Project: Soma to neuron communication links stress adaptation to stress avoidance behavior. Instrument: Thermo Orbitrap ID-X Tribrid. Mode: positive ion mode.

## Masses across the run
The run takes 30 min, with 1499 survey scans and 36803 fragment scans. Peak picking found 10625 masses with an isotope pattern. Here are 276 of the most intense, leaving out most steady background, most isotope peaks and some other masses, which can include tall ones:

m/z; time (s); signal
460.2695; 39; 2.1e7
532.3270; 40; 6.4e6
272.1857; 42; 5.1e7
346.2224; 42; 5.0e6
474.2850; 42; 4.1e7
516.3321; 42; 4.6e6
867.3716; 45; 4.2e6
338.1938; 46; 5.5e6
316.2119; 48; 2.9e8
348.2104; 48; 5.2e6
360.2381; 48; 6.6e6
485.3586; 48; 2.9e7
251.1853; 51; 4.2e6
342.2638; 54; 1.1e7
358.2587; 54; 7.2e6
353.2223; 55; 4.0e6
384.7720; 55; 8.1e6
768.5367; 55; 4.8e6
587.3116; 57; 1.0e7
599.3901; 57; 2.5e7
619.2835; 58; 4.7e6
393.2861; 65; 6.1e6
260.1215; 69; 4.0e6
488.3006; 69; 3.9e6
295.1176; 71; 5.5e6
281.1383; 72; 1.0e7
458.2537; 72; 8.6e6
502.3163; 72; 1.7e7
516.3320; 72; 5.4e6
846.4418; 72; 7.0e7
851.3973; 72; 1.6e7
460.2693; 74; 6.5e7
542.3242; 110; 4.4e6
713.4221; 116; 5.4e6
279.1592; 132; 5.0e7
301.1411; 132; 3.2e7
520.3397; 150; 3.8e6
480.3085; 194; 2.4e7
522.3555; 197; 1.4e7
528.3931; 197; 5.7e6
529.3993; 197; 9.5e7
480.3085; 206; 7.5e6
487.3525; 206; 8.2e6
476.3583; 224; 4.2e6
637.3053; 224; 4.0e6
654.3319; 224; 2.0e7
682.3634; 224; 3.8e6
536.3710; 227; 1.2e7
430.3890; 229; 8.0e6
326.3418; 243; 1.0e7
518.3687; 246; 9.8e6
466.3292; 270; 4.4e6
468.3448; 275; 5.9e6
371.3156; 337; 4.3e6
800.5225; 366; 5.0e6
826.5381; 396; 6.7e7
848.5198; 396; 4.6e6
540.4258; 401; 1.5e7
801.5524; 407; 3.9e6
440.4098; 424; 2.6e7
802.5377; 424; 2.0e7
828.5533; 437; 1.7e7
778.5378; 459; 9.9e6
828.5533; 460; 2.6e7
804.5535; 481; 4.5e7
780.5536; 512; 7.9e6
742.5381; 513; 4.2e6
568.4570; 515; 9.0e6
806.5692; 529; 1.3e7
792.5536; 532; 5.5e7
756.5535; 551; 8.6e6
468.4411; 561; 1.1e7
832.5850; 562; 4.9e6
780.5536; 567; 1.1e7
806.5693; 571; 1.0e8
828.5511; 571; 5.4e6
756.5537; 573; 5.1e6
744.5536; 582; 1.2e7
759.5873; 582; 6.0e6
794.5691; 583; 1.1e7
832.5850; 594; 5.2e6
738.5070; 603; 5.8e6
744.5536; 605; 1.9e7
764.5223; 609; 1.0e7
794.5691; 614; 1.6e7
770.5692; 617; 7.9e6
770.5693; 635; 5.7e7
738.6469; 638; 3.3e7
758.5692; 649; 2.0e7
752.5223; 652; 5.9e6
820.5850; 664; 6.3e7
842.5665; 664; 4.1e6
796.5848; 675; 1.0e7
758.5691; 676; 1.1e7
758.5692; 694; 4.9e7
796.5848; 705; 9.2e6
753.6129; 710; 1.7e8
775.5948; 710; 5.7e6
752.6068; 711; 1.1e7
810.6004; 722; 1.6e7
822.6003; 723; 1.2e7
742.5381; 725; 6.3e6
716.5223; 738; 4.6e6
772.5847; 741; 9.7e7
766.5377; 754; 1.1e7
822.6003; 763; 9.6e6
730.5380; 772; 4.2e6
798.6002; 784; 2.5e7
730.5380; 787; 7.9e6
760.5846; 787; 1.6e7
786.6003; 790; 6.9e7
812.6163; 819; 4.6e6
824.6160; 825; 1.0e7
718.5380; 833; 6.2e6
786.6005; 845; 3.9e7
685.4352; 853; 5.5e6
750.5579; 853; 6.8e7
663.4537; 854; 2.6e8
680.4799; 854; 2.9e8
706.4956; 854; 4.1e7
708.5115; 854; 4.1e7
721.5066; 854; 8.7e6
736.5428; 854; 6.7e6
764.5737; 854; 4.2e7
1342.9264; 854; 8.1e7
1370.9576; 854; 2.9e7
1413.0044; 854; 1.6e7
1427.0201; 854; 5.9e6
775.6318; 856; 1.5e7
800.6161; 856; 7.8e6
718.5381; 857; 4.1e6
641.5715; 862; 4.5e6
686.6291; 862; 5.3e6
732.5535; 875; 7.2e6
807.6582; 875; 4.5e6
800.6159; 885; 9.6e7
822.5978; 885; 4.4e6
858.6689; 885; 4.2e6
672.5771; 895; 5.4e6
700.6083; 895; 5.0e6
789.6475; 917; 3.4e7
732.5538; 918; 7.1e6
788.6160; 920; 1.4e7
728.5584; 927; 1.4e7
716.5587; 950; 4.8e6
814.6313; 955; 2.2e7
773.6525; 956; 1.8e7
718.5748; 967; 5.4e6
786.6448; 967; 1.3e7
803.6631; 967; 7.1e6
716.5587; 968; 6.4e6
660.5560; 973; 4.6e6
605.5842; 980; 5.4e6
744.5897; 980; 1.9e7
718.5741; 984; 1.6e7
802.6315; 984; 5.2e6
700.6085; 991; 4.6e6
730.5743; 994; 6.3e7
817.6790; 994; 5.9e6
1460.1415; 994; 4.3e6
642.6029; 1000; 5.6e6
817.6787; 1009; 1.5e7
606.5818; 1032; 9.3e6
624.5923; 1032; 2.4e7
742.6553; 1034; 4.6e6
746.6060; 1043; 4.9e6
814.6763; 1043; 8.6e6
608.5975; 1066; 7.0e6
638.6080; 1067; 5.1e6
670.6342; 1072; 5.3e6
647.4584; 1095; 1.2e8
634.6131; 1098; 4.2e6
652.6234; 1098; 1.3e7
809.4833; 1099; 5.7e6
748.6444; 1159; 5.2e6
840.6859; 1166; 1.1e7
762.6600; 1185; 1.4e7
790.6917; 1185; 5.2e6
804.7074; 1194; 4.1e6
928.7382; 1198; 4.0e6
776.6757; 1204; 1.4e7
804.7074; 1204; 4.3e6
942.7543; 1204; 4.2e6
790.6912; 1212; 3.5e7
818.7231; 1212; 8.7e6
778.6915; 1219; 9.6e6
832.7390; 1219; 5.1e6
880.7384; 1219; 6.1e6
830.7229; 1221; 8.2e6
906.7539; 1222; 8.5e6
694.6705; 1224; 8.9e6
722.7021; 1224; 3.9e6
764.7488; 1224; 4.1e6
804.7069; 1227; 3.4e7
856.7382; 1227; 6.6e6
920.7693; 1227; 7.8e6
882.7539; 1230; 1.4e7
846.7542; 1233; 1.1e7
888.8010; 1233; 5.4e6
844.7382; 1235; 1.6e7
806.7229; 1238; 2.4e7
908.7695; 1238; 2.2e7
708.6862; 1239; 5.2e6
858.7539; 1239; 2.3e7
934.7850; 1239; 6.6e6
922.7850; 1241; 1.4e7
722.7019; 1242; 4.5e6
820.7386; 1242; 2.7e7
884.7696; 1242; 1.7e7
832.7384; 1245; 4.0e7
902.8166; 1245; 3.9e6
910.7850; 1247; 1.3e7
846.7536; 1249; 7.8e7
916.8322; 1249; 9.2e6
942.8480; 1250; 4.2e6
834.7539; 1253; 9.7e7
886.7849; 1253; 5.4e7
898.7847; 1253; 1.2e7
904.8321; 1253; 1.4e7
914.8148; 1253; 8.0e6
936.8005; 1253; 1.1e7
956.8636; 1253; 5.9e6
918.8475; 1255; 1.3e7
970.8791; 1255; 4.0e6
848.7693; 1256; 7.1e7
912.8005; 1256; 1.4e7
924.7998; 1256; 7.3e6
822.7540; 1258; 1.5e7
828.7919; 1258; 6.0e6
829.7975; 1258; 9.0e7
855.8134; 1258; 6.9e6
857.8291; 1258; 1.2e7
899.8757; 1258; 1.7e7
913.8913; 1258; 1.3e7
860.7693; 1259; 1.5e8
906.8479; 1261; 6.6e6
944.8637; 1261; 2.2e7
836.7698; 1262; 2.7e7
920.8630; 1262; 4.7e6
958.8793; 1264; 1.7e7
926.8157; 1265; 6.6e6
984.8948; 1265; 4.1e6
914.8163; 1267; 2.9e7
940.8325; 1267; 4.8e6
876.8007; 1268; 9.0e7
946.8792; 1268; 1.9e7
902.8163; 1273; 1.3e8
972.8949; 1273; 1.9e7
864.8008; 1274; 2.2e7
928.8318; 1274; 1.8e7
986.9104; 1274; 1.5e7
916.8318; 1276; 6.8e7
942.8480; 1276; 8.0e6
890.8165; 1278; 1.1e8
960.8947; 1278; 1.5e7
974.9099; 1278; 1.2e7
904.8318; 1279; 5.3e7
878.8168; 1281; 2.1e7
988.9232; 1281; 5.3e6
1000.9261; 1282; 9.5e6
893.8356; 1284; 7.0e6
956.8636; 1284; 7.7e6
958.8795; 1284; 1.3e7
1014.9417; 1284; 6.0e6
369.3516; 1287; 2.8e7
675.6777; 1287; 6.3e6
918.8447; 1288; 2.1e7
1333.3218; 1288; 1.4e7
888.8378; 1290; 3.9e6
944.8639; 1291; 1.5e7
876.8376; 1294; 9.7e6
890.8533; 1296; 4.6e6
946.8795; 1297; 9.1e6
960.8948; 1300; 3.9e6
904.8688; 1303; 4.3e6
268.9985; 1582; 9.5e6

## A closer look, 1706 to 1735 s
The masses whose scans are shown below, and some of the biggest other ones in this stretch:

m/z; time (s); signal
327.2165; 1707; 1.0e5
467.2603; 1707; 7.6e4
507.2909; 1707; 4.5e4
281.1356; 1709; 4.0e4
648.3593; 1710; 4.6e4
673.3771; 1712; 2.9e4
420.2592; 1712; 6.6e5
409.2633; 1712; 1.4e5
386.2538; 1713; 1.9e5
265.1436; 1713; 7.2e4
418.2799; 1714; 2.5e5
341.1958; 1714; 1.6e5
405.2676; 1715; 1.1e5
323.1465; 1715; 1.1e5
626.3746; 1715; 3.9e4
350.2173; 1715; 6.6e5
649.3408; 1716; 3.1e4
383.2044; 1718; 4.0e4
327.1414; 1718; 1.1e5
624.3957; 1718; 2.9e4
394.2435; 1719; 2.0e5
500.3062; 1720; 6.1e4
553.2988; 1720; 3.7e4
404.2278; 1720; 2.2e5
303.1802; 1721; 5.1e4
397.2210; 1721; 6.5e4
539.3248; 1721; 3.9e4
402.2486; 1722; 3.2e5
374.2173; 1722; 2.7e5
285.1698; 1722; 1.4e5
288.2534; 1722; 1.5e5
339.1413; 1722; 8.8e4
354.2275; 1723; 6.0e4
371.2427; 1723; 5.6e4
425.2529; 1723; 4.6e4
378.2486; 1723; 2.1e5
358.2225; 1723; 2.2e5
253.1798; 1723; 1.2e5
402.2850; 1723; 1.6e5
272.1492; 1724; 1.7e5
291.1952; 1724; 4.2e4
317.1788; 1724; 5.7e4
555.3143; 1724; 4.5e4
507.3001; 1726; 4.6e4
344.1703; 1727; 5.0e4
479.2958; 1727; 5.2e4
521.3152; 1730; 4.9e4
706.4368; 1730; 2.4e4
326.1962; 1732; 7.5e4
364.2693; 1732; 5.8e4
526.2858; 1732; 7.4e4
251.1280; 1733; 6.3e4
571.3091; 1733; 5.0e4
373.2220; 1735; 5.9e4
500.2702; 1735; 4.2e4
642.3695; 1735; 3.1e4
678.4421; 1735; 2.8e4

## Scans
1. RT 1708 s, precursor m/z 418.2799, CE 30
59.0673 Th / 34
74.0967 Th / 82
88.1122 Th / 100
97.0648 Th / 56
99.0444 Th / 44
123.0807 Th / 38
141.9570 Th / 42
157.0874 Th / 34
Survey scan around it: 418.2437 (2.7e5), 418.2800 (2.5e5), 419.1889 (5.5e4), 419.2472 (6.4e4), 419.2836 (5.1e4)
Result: Ion formula probably C21H40NO7+. A better scan would help confirm this. Confidence 0.88. The spectrum may be mixed.
Fragment ions: 74.0967: C4H12N+; 88.1122: C5H14N+; 97.0648: C6H9O+; 99.0444: C5H7O2+; 123.0807: C8H11O+; 157.0874: C11H11N+•

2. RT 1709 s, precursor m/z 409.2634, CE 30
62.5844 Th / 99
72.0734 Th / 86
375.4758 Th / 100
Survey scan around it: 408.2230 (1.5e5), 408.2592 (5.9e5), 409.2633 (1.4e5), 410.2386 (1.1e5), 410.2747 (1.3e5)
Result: Ion formula probably C19H38NO8+. What was isolated is the M+1 isotope of that ion.

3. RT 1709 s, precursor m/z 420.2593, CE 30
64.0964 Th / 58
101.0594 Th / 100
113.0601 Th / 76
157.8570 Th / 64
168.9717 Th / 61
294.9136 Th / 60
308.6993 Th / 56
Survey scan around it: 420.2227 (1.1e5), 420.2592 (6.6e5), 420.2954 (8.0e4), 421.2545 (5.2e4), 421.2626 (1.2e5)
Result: Ion formula probably C20H38NO8+. A better scan would help confirm this. Much of the strong signal is not assigned to this ion.

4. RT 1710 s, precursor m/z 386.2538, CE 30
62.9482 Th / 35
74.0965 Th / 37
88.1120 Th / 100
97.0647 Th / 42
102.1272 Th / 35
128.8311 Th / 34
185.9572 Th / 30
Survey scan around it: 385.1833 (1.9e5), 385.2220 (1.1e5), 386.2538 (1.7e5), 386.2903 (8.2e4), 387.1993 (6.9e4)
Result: The ion is C20H36NO6+. A better scan would help confirm this. Confidence 0.93. The spectrum may be mixed.
Fragment ions: 74.0965: C4H12N+; 88.1120: C5H14N+; 97.0647: C6H9O+; 102.1272: C6H16N+

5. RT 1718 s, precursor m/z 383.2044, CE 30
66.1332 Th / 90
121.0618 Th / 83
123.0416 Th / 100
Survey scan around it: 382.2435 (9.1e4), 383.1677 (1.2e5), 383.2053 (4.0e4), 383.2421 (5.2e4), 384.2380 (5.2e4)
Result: Ion formula probably C18H32NaO7+. This ion alone may not settle the call. Confidence 0.84. The spectrum may be mixed.
Fragment ions: 121.0618: C6H10NaO+; 123.0416: C5H8NaO2+

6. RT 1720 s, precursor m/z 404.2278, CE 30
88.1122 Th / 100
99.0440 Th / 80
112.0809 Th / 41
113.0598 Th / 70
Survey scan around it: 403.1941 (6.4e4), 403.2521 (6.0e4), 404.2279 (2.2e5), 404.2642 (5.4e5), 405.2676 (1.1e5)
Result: Ion formula probably C19H34NO8+. A better scan would help confirm this. Confidence 0.71. The spectrum may be mixed.
Fragment ions: 88.1122: C5H14N+; 99.0440: C5H7O2+; 113.0598: C6H9O2+

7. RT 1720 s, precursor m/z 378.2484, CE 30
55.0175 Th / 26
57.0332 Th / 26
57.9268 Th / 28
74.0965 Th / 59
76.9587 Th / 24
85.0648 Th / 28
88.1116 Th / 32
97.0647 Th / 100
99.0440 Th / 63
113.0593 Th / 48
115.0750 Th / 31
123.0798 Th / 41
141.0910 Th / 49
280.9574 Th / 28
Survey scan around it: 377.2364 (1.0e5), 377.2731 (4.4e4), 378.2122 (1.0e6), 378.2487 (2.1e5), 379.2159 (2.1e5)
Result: Ion formula probably C18H36NO7+. Confidence 0.86. The spectrum may be mixed.
Fragment ions: 55.0175: C3H3O+; 57.0332: C3H5O+; 85.0648: C5H9O+; 97.0647: C6H9O+; 99.0440: C5H7O2+; 113.0593: C6H9O2+; 115.0750: C6H11O2+; 123.0798: C8H11O+; 141.0910: C8H13O2+

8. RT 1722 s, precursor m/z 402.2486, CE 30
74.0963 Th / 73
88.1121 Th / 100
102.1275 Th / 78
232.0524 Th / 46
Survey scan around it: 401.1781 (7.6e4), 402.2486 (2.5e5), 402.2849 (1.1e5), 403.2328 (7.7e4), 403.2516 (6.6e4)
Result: Ion formula probably C20H36NO7+. A better scan would help confirm this. Confidence 0.74. The spectrum may be mixed.
Fragment ions: 74.0963: C4H12N+; 88.1121: C5H14N+; 102.1275: C6H16N+

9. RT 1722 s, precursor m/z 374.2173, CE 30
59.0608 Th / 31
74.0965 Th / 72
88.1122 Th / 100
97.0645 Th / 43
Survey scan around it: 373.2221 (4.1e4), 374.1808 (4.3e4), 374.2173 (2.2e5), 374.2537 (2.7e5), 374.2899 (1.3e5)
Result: Ion formula probably C18H32NO7+. A better scan would help confirm this. Confidence 0.78. The spectrum may be mixed.
Fragment ions: 74.0965: C4H12N+; 88.1122: C5H14N+; 97.0645: C6H9O+

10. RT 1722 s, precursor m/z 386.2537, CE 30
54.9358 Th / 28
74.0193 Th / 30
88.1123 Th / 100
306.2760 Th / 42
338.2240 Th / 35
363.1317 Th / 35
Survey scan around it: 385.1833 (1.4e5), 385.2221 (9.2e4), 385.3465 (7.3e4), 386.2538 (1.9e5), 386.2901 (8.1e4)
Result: Ion formula probably C20H36NO6+. Much of the strong signal is not assigned to this ion. The spectrum may be mixed.

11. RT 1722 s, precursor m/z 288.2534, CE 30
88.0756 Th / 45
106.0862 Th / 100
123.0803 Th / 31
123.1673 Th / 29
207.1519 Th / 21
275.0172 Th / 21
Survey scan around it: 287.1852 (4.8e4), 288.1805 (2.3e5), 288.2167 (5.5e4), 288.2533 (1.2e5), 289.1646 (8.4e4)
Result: [M+H]+ of C16H33NO3; a weak lead is Lauryl diethanolamide, CCCCCCCCCCCC(=O)N(CCO)CCO or something close to it. Confidence 0.65. The spectrum may be mixed.
Candidates for C16H33NO3 [M+H]+, with the chance of each: Lauryl diethanolamide, CCCCCCCCCCCC(=O)N(CCO)CCO 48%; none of these 52%
Fragment ions: 88.0756: C4H10NO+; 106.0862: C4H12NO2+ loss of C12H22O; 123.0803: C8H11O+

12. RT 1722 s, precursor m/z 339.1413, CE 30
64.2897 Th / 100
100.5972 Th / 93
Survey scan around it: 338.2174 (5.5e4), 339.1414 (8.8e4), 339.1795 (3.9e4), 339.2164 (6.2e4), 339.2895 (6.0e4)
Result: The ion is C15H24NaO7+. This ion alone may not settle the call. Much of the strong signal is not assigned to this ion. The spectrum may be mixed.

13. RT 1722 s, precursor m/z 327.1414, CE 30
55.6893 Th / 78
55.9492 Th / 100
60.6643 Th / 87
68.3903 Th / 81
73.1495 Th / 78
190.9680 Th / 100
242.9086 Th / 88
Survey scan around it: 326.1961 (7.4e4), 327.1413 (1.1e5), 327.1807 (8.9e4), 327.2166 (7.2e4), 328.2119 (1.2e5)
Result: Ion formula probably C14H24NaO7+. This ion alone may not settle the call. Much of the strong signal is not assigned to this ion. The spectrum may be mixed.

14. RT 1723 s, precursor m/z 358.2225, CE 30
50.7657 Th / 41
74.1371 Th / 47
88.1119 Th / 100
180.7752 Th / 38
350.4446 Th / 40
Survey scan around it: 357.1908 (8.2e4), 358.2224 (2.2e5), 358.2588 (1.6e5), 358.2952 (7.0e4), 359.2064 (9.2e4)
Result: Ion formula probably C18H32NO6+. A better scan would help confirm this. Much of the strong signal is not assigned to this ion. The spectrum may be mixed.

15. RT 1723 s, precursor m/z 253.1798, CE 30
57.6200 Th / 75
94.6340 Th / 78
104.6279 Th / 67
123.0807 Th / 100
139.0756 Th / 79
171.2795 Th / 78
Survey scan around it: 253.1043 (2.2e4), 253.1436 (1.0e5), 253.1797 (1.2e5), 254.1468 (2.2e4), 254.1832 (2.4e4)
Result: The ion is C15H25O3+. A better scan would help confirm this. Much of the strong signal is not assigned to this ion. The spectrum may be mixed.

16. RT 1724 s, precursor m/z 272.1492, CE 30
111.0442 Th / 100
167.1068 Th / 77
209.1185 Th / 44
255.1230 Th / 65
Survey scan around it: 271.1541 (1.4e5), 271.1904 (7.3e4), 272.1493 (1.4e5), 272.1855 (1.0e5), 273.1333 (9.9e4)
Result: Ion formula probably C13H22NO5+. Confidence 0.83. The spectrum may be mixed.
Fragment ions: 111.0442: C6H7O2+ loss of C7H15NO3; 167.1068: C10H15O2+ loss of C3H7NO3; 255.1230: C13H19O5+ loss of NH3

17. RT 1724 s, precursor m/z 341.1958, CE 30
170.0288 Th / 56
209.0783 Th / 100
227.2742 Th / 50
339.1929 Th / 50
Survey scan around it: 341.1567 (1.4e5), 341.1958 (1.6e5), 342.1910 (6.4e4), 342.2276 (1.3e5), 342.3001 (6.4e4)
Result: Ion formula probably C18H29O6+. A better scan would help confirm this. Much of the strong signal is not assigned to this ion. The spectrum may be mixed.

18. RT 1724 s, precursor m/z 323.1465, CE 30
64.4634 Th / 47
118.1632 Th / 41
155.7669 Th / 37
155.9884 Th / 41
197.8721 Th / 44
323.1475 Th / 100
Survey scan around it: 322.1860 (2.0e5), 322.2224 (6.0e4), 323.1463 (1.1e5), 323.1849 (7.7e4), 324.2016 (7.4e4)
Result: Ion formula probably C15H24NaO6+. This ion alone may not settle the call. Much of the strong signal is not assigned to this ion. The spectrum may be mixed.

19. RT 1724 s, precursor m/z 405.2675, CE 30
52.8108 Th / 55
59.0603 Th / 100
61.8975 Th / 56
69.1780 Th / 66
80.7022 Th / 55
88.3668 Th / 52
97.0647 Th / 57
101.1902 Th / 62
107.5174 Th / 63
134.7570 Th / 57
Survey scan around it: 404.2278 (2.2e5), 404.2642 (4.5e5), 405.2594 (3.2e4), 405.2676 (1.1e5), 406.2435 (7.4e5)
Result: Ion formula probably C20H38NO7+. What was isolated is the M+1 isotope of that ion. The spectrum may be mixed.

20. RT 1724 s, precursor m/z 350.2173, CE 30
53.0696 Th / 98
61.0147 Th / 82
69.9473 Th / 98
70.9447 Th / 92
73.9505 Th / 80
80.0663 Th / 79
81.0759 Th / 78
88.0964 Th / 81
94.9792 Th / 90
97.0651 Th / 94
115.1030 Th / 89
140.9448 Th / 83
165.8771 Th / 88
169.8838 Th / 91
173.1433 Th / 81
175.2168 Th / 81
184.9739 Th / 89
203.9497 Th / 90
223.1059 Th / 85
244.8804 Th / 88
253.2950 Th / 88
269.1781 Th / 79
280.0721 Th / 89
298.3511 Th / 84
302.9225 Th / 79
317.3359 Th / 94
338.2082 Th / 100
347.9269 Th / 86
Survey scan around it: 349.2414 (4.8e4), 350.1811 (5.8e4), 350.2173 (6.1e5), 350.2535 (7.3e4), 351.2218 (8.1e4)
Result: The ion is C16H32NO7+. A better scan would help confirm this. Much of the strong signal is not assigned to this ion.

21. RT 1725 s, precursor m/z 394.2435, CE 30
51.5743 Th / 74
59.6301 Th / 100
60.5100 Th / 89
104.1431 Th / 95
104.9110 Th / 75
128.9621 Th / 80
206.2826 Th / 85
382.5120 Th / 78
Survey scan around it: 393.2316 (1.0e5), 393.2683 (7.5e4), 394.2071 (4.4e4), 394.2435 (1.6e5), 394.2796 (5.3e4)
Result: Ion formula probably C18H36NO8+. This ion alone may not settle the call. Much of the strong signal is not assigned to this ion.

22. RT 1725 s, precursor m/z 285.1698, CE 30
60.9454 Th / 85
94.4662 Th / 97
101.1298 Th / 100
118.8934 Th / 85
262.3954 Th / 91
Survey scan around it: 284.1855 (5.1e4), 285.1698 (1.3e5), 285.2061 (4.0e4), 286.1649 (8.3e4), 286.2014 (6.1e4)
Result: Ion formula probably C15H25O5+. A better scan would help confirm this. Much of the strong signal is not assigned to this ion.

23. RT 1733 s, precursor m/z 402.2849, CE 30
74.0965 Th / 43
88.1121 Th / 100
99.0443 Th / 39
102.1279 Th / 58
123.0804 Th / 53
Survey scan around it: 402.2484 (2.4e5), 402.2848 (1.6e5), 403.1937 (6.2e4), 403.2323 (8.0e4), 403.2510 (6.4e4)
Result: The ion is C21H40NO6+. Confidence 0.91.
Fragment ions: 74.0965: C4H12N+; 88.1121: C5H14N+; 99.0443: C5H7O2+; 102.1279: C6H16N+; 123.0804: C8H11O+

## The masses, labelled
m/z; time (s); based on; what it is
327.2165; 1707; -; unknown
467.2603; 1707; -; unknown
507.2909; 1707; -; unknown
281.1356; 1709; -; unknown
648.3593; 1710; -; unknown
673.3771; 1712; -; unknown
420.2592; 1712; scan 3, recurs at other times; tentatively C20H38NO8+ (the spectrum may be mixed) (perhaps background, or a peak's tail)
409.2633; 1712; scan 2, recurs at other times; perhaps an isotope peak of C19H38NO8+ (perhaps background, or a peak's tail)
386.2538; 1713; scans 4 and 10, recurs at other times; probably C20H36NO6+ (the spectrum may be mixed) (perhaps background, or a peak's tail)
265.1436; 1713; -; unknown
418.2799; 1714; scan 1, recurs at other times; tentatively C21H40NO7+ (the spectrum may be mixed) (perhaps background, or a peak's tail)
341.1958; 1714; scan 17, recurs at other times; tentatively C18H29O6+ (the spectrum may be mixed) (perhaps background, or a peak's tail)
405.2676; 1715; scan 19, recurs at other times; perhaps an isotope peak of C20H38NO7+ (perhaps background, or a peak's tail)
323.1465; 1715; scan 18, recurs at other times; tentatively C15H24NaO6+ (the spectrum may be mixed) (perhaps background, or a peak's tail)
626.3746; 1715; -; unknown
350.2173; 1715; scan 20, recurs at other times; probably C16H32NO7+ (the spectrum may be mixed) (perhaps background, or a peak's tail)
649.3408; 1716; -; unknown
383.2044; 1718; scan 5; tentatively C18H32NaO7+ (the spectrum may be mixed)
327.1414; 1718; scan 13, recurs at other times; tentatively C14H24NaO7+ (the spectrum may be mixed) (perhaps background, or a peak's tail)
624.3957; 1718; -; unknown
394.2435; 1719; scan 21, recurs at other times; tentatively C18H36NO8+ (the spectrum may be mixed) (perhaps background, or a peak's tail)
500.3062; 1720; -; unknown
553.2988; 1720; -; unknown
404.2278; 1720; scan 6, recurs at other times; tentatively C19H34NO8+ (the spectrum may be mixed) (perhaps background, or a peak's tail)
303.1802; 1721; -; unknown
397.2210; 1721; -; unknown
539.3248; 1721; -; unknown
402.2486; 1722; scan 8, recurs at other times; tentatively C20H36NO7+ (the spectrum may be mixed) (perhaps background, or a peak's tail)
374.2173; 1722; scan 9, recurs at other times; tentatively C18H32NO7+ (the spectrum may be mixed) (perhaps background, or a peak's tail)
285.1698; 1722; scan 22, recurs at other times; tentatively C15H25O5+ (the spectrum may be mixed) (perhaps background, or a peak's tail)
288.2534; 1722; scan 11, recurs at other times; tentatively Lauryl diethanolamide or an isomer, C16H33NO3 [M+H]+ (the spectrum may be mixed), usually a lab contaminant (perhaps background, or a peak's tail)
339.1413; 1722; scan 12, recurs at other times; probably C15H24NaO7+ (the spectrum may be mixed) (perhaps background, or a peak's tail)
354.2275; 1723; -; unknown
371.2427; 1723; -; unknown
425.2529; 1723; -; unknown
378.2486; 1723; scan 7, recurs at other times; tentatively C18H36NO7+ (the spectrum may be mixed) (perhaps background, or a peak's tail)
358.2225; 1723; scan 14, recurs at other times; tentatively C18H32NO6+ (the spectrum may be mixed) (perhaps background, or a peak's tail)
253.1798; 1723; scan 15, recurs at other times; probably C15H25O3+ (the spectrum may be mixed) (perhaps background, or a peak's tail)
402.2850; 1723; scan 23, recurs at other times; C21H40NO6+ (perhaps background, or a peak's tail)
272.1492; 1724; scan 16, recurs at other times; tentatively C13H22NO5+ (the spectrum may be mixed) (perhaps background, or a peak's tail)
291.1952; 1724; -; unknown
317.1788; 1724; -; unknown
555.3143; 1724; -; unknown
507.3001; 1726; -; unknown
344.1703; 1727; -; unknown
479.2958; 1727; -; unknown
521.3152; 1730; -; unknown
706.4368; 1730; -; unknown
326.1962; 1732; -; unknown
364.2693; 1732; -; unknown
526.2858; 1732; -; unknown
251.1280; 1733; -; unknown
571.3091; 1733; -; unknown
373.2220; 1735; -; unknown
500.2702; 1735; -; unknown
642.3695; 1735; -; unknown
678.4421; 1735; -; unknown